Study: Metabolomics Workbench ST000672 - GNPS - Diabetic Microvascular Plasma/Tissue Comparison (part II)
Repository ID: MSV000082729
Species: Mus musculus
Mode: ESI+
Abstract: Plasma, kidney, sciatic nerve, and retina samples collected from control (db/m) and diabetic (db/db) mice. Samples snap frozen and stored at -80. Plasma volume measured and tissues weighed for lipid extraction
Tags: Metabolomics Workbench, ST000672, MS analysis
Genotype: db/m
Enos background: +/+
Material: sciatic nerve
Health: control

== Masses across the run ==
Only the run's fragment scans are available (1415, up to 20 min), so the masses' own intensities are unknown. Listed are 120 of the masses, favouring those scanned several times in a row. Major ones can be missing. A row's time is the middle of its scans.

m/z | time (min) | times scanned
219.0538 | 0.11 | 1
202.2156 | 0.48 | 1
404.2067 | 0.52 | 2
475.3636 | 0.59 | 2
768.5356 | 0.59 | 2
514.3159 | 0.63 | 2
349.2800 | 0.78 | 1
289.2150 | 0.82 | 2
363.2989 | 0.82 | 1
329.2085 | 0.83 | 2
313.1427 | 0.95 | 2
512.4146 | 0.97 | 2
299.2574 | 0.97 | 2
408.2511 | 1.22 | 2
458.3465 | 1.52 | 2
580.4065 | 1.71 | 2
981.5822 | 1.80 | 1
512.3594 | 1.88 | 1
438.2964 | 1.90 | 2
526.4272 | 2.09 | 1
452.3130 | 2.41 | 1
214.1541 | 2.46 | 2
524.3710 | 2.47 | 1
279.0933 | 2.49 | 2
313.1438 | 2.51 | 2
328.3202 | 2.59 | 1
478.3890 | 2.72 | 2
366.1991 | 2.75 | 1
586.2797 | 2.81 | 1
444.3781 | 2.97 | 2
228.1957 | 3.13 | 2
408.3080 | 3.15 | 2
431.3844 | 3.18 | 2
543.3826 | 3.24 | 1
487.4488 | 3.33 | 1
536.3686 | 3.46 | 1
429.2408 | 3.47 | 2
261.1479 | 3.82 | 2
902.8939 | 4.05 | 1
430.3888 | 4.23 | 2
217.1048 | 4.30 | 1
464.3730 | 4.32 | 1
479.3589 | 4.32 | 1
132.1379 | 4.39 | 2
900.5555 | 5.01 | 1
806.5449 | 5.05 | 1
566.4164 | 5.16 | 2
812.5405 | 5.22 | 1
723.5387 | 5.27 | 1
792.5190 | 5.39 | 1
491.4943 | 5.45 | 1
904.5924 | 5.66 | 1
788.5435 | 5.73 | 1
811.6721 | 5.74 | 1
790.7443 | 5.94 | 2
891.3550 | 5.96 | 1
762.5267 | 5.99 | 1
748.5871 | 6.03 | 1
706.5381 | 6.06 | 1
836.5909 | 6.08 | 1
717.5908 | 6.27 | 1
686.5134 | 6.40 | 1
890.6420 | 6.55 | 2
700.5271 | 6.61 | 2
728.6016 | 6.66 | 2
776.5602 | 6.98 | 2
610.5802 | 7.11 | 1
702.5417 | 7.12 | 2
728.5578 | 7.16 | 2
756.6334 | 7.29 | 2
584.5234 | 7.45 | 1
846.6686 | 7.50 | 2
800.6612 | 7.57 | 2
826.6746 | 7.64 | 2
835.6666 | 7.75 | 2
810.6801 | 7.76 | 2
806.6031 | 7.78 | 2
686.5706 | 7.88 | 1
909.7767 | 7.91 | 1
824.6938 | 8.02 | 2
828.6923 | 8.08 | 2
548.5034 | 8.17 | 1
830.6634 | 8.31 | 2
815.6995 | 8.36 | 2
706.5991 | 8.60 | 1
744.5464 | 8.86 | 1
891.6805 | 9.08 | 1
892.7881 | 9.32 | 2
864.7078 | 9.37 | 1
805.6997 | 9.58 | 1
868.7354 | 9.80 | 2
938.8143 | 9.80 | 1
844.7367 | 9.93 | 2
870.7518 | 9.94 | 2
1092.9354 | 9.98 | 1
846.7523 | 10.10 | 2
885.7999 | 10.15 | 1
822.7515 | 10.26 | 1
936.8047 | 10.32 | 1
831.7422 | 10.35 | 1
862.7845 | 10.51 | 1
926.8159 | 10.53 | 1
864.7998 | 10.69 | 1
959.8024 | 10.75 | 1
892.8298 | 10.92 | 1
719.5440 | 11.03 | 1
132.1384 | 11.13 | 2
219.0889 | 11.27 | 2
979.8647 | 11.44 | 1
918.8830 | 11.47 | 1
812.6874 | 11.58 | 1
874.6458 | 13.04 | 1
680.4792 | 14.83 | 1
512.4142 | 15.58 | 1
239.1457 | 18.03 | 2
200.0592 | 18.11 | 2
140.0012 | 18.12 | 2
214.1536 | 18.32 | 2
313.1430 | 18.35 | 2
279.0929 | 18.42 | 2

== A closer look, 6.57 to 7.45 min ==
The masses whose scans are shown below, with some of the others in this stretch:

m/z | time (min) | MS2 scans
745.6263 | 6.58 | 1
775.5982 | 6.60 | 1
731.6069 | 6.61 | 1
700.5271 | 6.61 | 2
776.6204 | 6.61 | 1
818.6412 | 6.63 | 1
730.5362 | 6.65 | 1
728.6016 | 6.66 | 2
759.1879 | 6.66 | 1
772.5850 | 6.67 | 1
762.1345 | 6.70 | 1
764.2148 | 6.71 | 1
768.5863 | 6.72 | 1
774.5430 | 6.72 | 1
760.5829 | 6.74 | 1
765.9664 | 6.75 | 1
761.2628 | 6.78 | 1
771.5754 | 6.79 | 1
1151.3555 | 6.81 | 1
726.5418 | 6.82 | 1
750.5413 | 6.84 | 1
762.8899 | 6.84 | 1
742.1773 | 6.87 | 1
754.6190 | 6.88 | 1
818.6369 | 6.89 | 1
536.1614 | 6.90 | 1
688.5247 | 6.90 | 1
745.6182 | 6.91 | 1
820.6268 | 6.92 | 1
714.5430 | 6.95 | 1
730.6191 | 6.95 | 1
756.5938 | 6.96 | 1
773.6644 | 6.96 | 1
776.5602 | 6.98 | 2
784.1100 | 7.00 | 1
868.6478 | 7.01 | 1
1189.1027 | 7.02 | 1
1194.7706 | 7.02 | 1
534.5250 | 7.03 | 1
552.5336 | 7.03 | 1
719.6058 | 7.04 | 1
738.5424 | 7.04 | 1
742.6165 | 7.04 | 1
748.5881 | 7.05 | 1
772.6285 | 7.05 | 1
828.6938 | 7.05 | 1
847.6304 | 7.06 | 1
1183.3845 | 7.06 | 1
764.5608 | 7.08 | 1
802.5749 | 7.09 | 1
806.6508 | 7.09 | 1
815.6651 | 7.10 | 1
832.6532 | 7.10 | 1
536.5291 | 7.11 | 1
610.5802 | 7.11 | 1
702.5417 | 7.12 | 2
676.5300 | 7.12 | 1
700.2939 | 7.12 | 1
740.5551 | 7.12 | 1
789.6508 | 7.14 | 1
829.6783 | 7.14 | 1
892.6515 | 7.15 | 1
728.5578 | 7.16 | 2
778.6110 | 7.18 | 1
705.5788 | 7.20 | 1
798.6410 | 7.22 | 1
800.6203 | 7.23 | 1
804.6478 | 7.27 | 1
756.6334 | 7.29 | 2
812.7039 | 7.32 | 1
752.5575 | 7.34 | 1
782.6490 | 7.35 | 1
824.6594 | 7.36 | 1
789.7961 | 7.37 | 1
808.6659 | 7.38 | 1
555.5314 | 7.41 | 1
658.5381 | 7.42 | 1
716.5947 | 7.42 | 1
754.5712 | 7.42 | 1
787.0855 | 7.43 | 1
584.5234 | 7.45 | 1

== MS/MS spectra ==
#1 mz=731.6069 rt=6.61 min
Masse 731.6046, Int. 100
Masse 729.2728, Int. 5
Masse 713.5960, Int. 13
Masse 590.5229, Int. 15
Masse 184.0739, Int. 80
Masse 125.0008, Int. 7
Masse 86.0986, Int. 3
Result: Level 3: SM 36:1;O2 | C41H83N2O6P | [M+H]+. Only the total of carbons and double bonds is known.
Peaks:
- 125.0008 C2H6O4P+
- 184.0739 C5H15NO4P+
- 713.5960 C41H82N2O5P+ loss of H2O
- 731.6046 precursor

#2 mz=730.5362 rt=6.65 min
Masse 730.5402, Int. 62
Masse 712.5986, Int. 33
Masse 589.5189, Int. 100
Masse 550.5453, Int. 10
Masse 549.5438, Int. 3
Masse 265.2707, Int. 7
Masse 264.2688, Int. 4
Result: PE 35:2, C40H76NO8P, [M+H]+; phosphatidylethanolamine by its class-specific fragments.
Peaks:
- 264.2688 C18H34N+
- 589.5189 C38H69O4+
- 730.5402 precursor

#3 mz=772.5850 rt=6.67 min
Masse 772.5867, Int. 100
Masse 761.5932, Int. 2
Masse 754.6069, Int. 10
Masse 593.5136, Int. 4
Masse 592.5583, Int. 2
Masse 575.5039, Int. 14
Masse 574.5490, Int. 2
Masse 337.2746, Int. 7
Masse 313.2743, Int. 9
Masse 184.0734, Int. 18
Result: Formula only (level 4): ion C43H83NO8P+; adduct uncertain.
Peaks:
- 184.0734 C5H15NO4P+
- 313.2743 C19H37O3+
- 337.2746 C21H37O3+
- 575.5039 C37H67O4+
- 593.5136 C37H69O5+
- 772.5867 precursor

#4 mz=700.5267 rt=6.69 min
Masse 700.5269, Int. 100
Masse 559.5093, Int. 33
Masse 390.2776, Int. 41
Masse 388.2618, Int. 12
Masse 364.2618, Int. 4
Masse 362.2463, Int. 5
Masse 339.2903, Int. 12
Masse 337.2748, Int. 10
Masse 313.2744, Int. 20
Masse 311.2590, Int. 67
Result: Ion C39H75NO7P+, likely [M+H]+ of C39H74NO7P; structure open. Confidence 0.95.
Peaks:
- 311.2590 C19H35O3+
- 313.2744 C19H37O3+
- 337.2748 C21H37O3+
- 339.2903 C21H39O3+
- 362.2463 C18H37NO4P+
- 364.2618 C18H39NO4P+
- 388.2618 C20H39NO4P+
- 390.2776 C20H41NO4P+
- 559.5093 C37H67O3+
- 700.5269 precursor

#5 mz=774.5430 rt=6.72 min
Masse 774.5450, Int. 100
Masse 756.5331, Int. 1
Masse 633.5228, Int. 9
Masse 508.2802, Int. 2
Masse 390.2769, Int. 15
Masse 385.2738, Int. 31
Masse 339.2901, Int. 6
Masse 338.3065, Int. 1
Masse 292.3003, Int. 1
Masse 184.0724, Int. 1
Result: Ion C45H77NO7P+, likely [M+H]+ of C45H76NO7P; structure open. Confidence 0.99.
Peaks:
- 339.2901 C21H39O3+
- 390.2769 C20H41NO4P+
- 756.5331 C45H75NO6P+ loss of H2O
- 774.5450 precursor

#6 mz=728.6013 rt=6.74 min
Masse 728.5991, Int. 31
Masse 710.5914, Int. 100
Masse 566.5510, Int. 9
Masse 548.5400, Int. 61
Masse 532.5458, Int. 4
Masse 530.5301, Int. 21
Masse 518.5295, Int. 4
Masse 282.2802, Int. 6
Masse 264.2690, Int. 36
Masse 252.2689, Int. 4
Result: Level 3: HexCer 18:1;O2/18:0 | C42H81NO8 | [M+H]+.
Peaks:
- 252.2689 C17H34N+
- 264.2690 C18H34N+
- 282.2802 C18H36NO+
- 530.5301 C36H68NO+
- 532.5458 C36H70NO+
- 548.5400 C36H70NO2+
- 566.5510 C36H72NO3+
- 710.5914 C42H80NO7+ loss of H2O
- 728.5991 precursor

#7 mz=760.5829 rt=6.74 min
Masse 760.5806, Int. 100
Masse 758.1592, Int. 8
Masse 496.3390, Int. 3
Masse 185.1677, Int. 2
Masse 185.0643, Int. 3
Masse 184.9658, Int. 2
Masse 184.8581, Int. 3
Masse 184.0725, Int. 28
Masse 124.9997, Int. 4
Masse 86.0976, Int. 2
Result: Level 3: PC 34:1 | C42H82NO8P | [M+H]+. Sum composition; the individual chains are not resolved.
Peaks:
- 86.0976 C5H12N+
- 124.9997 C2H6O4P+
- 496.3390 C24H51NO7P+
- 760.5806 precursor

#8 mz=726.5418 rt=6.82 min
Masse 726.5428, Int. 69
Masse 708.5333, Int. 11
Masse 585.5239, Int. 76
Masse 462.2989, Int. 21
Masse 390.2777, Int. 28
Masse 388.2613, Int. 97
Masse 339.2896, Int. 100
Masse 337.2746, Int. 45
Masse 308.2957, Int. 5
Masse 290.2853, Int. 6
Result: Ion C41H77NO7P+, likely [M+H]+ of C41H76NO7P; structure open. Confidence 0.99.
Peaks:
- 290.2853 C20H36N+
- 308.2957 C20H38NO+
- 337.2746 C21H37O3+
- 339.2896 C21H39O3+
- 388.2613 C20H39NO4P+
- 390.2777 C20H41NO4P+
- 462.2989 C23H45NO6P+
- 585.5239 C39H69O3+
- 708.5333 C41H75NO6P+ loss of H2O
- 726.5428 precursor

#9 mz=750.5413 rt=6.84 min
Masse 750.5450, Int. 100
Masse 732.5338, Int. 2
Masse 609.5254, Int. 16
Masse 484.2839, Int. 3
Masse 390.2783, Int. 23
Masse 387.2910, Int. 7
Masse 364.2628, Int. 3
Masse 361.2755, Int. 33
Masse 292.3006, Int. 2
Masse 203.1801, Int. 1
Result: Ion C43H77NO7P+, likely [M+H]+ of C43H76NO7P; structure open. Confidence 0.99. Likely class: Glycerophospholipids.
Peaks:
- 203.1801 C15H23+
- 292.3006 C20H38N+
- 361.2755 C23H37O3+
- 387.2910 C25H39O3+
- 484.2839 C25H43NO6P+
- 609.5254 C41H69O3+
- 732.5338 C43H75NO6P+ loss of H2O
- 750.5450 precursor

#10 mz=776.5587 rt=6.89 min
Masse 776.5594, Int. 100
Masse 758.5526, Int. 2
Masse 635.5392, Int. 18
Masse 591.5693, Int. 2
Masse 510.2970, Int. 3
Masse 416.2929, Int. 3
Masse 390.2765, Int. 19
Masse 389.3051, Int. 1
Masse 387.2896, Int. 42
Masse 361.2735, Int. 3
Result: Ion C45H79NO7P+, likely [M+H]+ of C45H78NO7P; structure open. Confidence 0.99.
Peaks:
- 361.2735 C23H37O3+
- 387.2896 C25H39O3+
- 390.2765 C20H41NO4P+
- 416.2929 C22H43NO4P+
- 510.2970 C27H45NO6P+
- 591.5693 C39H75O3+
- 776.5594 precursor

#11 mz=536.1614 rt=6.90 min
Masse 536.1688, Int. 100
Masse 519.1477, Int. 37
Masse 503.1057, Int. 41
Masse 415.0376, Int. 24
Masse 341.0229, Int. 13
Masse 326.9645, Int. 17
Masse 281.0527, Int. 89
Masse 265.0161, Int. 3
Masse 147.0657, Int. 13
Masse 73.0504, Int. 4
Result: Reads as siloxane background ion. Confidence 0.95.

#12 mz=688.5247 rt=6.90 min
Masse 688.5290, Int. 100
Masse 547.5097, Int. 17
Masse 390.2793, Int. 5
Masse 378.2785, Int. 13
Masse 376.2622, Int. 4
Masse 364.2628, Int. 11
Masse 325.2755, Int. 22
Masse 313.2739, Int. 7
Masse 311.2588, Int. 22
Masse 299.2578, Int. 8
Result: Ion C38H75NO7P+, likely [M+H]+ of C38H74NO7P; structure open. Confidence 0.99. Likely class: Glycerophospholipids.
Peaks:
- 299.2578 C18H35O3+
- 311.2588 C19H35O3+
- 313.2739 C19H37O3+
- 325.2755 C20H37O3+
- 390.2793 C20H41NO4P+
- 547.5097 C36H67O3+
- 688.5290 precursor

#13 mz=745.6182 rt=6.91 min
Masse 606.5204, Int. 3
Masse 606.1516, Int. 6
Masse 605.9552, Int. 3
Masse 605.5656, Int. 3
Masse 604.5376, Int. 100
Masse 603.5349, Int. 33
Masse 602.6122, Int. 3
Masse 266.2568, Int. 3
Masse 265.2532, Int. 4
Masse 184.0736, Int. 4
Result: Tentatively the lipid PE-Cer 40:1;O2 (C42H85N2O6P, [M+H]+). Confidence 0.57.
Peaks:
- 265.2532 C18H33O+

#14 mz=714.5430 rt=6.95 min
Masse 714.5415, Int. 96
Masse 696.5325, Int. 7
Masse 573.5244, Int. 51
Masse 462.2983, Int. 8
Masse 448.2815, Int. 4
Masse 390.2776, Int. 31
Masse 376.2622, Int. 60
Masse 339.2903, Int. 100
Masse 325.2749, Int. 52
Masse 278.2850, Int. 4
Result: Tentative composition C40H77NO7P+.
Peaks:
- 278.2850 C19H36N+
- 325.2749 C20H37O3+
- 339.2903 C21H39O3+
- 376.2622 C19H39NO4P+
- 390.2776 C20H41NO4P+
- 462.2983 C23H45NO6P+
- 573.5244 C38H69O3+
- 696.5325 C40H75NO6P+ loss of H2O
- 714.5415 precursor

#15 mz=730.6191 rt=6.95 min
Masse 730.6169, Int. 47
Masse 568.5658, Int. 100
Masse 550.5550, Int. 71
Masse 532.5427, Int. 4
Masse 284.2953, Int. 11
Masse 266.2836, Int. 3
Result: Probably HexCer 36:0;O2, C42H83NO8, as [M+H]+. Confidence 0.81.
Peaks:
- 284.2953 C18H38NO+
- 550.5550 C36H72NO2+
- 568.5658 C36H74NO3+
- 730.6169 precursor

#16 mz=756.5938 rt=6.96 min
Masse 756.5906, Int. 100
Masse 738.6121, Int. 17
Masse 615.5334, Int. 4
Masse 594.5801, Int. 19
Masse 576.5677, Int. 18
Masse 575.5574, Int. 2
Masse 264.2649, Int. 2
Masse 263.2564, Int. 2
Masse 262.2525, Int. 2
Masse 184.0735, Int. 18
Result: Tentative composition C43H83NO7P+. Confidence 0.54.
Peaks:
- 184.0735 C5H15NO4P+
- 262.2525 C18H32N+
- 594.5801 C38H76NO3+
- 615.5334 C40H71O4+
- 756.5906 precursor

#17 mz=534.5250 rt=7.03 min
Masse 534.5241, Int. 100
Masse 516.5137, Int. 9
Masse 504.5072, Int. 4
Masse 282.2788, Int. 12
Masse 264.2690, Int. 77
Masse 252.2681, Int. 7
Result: The ion is C35H68NO2+. Confidence 1.00. Likely class: Sphingolipids.
Peaks:
- 252.2681 C17H34N+
- 264.2690 C18H34N+
- 282.2788 C18H36NO+
- 516.5137 C35H66NO+ loss of H2O
- 534.5241 precursor

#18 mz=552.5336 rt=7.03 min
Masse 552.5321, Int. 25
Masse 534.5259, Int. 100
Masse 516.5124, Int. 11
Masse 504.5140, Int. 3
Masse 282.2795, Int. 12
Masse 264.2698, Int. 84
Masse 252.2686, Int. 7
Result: ceramide; Cer 18:1;O2/17:0; C35H69NO3; [M+H]+.
Peaks:
- 252.2686 C17H34N+
- 264.2698 C18H34N+
- 282.2795 C18H36NO+
- 516.5124 C35H66NO+ loss of 2 H2O
- 534.5259 C35H68NO2+ loss of H2O
- 552.5321 precursor

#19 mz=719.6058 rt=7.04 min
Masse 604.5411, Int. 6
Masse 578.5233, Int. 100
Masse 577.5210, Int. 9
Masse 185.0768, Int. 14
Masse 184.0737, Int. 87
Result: SM 35:0;O2, C40H83N2O6P, [M+H]+; sphingomyelin by its class-specific fragments.
Peaks:
- 184.0737 C5H15NO4P+

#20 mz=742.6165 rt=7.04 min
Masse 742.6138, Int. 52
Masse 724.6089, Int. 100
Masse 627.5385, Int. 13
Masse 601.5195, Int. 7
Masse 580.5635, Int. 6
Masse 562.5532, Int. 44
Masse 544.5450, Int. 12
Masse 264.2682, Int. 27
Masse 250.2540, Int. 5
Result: Mass differences fit H2O to 724.6089, C6H12O6 to 562.5532. No confident formula. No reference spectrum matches.

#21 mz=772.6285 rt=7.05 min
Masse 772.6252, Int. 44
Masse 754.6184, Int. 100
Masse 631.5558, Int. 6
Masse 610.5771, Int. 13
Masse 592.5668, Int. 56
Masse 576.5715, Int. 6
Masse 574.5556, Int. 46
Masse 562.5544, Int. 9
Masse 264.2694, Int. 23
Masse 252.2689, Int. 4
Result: [M+H]+ of HexCer 38:1;O3, C44H85NO9. Confidence 0.98.
Peaks:
- 252.2689 C17H34N+
- 264.2694 C18H34N+
- 562.5544 C37H72NO2+
- 574.5556 C38H72NO2+
- 576.5715 C38H74NO2+
- 592.5668 C38H74NO3+
- 610.5771 C38H76NO4+
- 631.5558 C37H75O7+
- 754.6184 C44H84NO8+ loss of H2O
- 772.6252 precursor

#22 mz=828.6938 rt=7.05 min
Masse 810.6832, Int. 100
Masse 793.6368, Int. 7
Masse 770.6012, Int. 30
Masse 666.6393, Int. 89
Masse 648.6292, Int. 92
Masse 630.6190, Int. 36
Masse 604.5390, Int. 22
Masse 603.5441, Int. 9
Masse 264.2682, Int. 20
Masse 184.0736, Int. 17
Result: Tentatively the lipid HexCer 42:1;O3 (C48H93NO9, [M+H]+). Confidence 0.52.
Peaks:
- 264.2682 C18H34N+
- 630.6190 C42H80NO2+
- 648.6292 C42H82NO3+
- 666.6393 C42H84NO4+
- 810.6832 C48H92NO8+ loss of H2O

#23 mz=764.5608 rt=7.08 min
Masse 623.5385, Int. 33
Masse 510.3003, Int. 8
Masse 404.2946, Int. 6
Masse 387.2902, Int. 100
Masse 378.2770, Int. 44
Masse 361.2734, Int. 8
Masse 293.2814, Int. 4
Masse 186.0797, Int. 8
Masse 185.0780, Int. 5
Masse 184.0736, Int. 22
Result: The ion is C44H79NO7P+. Confidence 1.00.
Peaks:
- 184.0736 C5H15NO4P+
- 361.2734 C23H37O3+
- 378.2770 C19H41NO4P+
- 387.2902 C25H39O3+
- 510.3003 C27H45NO6P+

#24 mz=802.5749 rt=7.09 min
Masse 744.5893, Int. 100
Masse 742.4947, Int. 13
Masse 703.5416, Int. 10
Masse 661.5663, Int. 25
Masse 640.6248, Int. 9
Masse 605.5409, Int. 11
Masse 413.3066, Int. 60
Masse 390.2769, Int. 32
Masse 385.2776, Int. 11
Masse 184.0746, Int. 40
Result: The ion is C47H81NO7P+. Confidence 0.98.
Peaks:
- 184.0746 C5H15NO4P+
- 385.2776 C28H35N+•
- 390.2769 C20H41NO4P+
- 413.3066 C27H41O3+
- 703.5416 C43H76O5P+ loss of C4H5NO2
- 742.4947 C44H71O7P+•

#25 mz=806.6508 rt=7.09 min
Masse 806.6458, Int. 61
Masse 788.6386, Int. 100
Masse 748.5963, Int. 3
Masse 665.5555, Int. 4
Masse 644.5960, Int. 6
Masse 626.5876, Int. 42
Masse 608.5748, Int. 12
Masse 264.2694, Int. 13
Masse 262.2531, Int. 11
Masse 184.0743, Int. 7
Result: Mass differences fit C6H12O6 to 626.5876. No confident formula. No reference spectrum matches. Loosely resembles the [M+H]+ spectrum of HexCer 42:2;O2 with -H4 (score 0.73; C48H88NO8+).

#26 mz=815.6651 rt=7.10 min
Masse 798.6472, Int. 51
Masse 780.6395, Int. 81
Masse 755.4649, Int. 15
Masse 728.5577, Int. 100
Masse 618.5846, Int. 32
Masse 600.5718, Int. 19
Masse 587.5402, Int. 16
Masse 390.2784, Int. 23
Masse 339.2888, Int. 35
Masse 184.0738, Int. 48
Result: Ion C46H92N2O7P+, likely [M+NH4]+ of C46H88NO7P; structure open. Confidence 0.70.
Peaks:
- 184.0738 C5H15NO4P+
- 339.2888 C21H39O3+
- 600.5718 C40H74NO2+
- 618.5846 C40H76NO3+
- 728.5577 C41H79NO7P+ loss of C5H13N

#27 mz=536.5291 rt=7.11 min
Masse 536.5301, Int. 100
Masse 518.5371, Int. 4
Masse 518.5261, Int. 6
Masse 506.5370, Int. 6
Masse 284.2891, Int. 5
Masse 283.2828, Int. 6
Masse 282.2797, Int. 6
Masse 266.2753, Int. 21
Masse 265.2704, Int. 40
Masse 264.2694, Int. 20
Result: Tentative composition C35H68NO2+. The selected precursor is its M+2 isotope peak.

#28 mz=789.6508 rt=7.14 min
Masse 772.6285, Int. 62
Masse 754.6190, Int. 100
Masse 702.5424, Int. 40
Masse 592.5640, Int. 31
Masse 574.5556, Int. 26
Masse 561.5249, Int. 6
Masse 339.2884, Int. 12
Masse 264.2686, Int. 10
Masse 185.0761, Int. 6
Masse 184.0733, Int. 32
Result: Mass differences fit NH3 to 772.6285, H2O + NH3 to 754.6190. No confident formula. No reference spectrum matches.

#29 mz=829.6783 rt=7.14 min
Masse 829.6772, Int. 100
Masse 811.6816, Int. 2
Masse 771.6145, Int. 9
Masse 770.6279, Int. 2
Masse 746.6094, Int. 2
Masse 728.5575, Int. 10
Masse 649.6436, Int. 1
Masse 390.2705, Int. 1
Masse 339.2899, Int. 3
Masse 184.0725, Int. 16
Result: Tentative composition C47H94N2O7P+. Confidence 0.74.
Peaks:
- 339.2899 C21H39O3+
- 728.5575 C41H79NO7P+
- 746.6094 C42H85NO7P+ loss of C5H9N
- 829.6772 precursor

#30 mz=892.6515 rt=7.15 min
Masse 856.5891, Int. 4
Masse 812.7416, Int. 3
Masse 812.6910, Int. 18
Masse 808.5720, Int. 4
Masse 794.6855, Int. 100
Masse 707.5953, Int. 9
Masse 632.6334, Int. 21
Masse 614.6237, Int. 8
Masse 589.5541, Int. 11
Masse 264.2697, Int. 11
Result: Ion C48H94NO11S+, likely [M+H]+ of C48H93NO11S; structure open. Confidence 0.97. Likely class: Sphingolipids.
Peaks:
- 264.2697 C18H34N+
- 589.5541 C39H73O3+
- 614.6237 C42H80NO+
- 632.6334 C42H82NO2+
- 707.5953 C47H79O4+
- 794.6855 C48H92NO7+ loss of H2O4S

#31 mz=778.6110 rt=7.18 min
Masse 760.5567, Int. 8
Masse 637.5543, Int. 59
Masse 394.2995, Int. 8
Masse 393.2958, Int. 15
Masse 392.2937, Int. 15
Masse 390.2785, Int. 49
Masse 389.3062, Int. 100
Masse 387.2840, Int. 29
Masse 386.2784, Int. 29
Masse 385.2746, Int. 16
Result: Probably HexCer 38:1;O2, C44H85NO8, as [M+Na]+. Another ion of the same compound would help confirm this. Confidence 0.81.
Peaks:
- 389.3062 C25H41O3+

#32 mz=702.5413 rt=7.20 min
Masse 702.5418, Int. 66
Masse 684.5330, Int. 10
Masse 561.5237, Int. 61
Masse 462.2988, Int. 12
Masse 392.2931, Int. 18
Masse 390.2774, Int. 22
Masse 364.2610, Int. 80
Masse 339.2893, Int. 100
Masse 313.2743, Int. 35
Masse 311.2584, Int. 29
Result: The ion is C39H77NO7P+. Confidence 1.00. Likely class: Glycerophospholipids.
Peaks:
- 311.2584 C19H35O3+
- 313.2743 C19H37O3+
- 339.2893 C21H39O3+
- 364.2610 C18H39NO4P+
- 390.2774 C20H41NO4P+
- 392.2931 C20H43NO4P+
- 462.2988 C23H45NO6P+
- 561.5237 C37H69O3+
- 684.5330 C39H75NO6P+ loss of H2O
- 702.5418 precursor

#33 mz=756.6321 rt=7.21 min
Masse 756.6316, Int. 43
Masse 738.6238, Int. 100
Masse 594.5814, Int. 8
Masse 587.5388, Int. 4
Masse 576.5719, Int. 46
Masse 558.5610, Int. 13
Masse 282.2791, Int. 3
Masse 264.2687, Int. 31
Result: The fragments point to hexosylceramide: HexCer 18:1;O2/20:0, C44H85NO8, [M+H]+. Double-bond positions are not determined.
Peaks:
- 264.2687 C18H34N+
- 558.5610 C38H72NO+
- 576.5719 C38H74NO2+
- 594.5814 C38H76NO3+
- 738.6238 C44H84NO7+ loss of H2O
- 756.6316 precursor

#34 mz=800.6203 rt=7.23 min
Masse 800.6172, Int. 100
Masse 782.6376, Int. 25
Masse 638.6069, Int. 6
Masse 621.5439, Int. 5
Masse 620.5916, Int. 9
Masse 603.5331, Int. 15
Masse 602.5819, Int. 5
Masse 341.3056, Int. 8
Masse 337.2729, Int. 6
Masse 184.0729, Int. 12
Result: Precursor ion composition C45H86NO10+; no structure assigned.
Peaks:
- 337.2729 C21H37O3+
- 341.3056 C21H41O3+
- 602.5819 C44H74+•
- 603.5331 C39H71O4+
- 620.5916 C44H76O+•
- 621.5439 C39H73O5+
- 638.6069 C40H80NO4+
- 800.6172 precursor

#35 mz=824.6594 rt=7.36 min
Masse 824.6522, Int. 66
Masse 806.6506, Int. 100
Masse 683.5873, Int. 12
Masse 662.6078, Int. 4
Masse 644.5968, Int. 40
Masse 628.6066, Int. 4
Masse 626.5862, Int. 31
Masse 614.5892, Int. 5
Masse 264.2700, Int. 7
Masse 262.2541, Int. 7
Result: Mass differences fit H2O to 806.6506, C6H12O6 to 644.5968. No confident formula. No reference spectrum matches.

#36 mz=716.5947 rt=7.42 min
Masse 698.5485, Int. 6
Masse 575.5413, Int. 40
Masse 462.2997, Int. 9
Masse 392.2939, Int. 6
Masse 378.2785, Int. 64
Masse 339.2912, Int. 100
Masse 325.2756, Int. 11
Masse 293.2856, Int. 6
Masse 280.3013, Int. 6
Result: Candidate ion formulas, none certain: C41H83NO6P+ 0.68; C48H78NO3+ 0.19. Assuming C41H83NO6P+: assigned product ions: 575.5413 C38H71O3+, 462.2997 C23H45NO6P+, 339.2912 C21H39O3+, 325.2756 C20H37O3+, 293.2856 C20H37O+, 280.3013 C19H38N+. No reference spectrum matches.

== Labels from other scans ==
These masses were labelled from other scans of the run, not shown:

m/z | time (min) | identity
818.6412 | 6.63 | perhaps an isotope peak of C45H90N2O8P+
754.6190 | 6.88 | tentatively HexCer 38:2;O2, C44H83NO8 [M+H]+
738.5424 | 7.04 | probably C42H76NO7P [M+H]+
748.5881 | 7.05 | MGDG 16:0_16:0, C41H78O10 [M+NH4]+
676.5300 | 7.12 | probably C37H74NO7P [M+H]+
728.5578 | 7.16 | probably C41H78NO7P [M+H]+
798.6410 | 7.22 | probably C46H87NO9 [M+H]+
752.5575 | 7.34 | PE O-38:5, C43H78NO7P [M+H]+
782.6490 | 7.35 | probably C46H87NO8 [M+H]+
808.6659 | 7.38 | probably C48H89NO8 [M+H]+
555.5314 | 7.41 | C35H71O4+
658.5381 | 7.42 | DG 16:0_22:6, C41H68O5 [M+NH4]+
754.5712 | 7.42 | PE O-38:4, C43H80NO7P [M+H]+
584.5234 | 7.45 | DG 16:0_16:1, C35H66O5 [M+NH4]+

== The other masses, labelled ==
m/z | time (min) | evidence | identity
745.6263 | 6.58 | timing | probably [M+NH4]+ of the molecule that gives 728.6016 (HexCer 18:1;O2/18:0)
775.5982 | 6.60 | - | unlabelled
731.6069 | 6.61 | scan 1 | SM 36:1;O2, C41H83N2O6P [M+H]+
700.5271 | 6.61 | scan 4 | probably C39H74NO7P [M+H]+
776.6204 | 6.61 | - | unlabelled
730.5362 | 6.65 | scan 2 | PE 35:2, C40H76NO8P [M+H]+
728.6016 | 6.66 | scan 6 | HexCer 18:1;O2/18:0, C42H81NO8 [M+H]+
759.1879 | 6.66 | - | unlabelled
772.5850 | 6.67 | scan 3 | C43H83NO8P+
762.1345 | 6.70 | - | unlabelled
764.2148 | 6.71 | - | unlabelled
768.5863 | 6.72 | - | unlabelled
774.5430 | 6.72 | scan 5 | probably C45H76NO7P [M+H]+
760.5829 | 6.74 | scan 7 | PC 34:1, C42H82NO8P [M+H]+
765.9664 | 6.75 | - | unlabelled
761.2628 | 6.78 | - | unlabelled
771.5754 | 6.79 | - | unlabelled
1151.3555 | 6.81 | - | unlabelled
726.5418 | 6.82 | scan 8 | probably C41H76NO7P [M+H]+
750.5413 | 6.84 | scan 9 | probably C43H76NO7P [M+H]+
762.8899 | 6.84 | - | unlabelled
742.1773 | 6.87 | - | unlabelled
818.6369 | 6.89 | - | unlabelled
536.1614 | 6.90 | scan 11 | probably a siloxane background ion
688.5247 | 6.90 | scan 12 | probably C38H74NO7P [M+H]+
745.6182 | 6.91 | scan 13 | tentatively PE-Cer 40:1;O2, C42H85N2O6P [M+H]+
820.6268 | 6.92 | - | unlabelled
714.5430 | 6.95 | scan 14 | tentatively C40H77NO7P+
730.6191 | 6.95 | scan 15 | likely HexCer 36:0;O2, C42H83NO8 [M+H]+
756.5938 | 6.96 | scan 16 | tentatively C43H83NO7P+
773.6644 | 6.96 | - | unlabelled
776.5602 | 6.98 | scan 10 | probably C45H78NO7P [M+H]+
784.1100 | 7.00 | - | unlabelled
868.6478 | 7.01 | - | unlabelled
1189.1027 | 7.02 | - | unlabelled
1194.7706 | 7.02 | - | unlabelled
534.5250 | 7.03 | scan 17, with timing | probably [M+H-H2O]+ of the molecule that gives 552.5336 (Cer 18:1;O2/17:0)
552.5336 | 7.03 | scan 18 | Cer 18:1;O2/17:0, C35H69NO3 [M+H]+
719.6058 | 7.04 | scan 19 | SM 35:0;O2, C40H83N2O6P [M+H]+
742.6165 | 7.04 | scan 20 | unlabelled
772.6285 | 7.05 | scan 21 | HexCer 38:1;O3, C44H85NO9 [M+H]+
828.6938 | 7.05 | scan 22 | tentatively HexCer 42:1;O3, C48H93NO9 [M+H]+
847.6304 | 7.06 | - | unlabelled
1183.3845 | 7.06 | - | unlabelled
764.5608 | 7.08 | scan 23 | C44H79NO7P+
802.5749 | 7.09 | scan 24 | C47H81NO7P+
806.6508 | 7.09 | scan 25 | unlabelled
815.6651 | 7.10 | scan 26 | probably C46H88NO7P [M+NH4]+
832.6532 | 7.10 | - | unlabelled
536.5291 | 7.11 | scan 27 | perhaps an isotope peak of C35H68NO2+
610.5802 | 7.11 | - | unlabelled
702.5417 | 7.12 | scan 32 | C39H77NO7P+
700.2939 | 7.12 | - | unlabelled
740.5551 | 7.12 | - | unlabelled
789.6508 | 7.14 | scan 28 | unlabelled
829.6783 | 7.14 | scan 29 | tentatively C47H94N2O7P+
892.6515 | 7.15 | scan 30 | probably C48H93NO11S [M+H]+
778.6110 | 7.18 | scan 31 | likely HexCer 38:1;O2, C44H85NO8 [M+Na]+
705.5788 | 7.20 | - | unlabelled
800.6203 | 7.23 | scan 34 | C45H86NO10+
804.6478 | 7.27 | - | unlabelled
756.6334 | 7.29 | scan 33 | HexCer 18:1;O2/20:0, C44H85NO8 [M+H]+
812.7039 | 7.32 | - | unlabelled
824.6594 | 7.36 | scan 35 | unlabelled
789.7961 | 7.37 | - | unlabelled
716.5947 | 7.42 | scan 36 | unlabelled
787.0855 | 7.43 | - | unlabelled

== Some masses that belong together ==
- At 6.66 min, 2 masses probably come from one molecule, HexCer 18:1;O2/18:0 (C42H81NO8): 728.6016 [M+H]+ and 745.6263 [M+NH4]+.
- At 7.03 min, 2 masses probably come from one molecule, Cer 18:1;O2/17:0 (C35H69NO3): 552.5336 [M+H]+ and 534.5250 [M+H-H2O]+.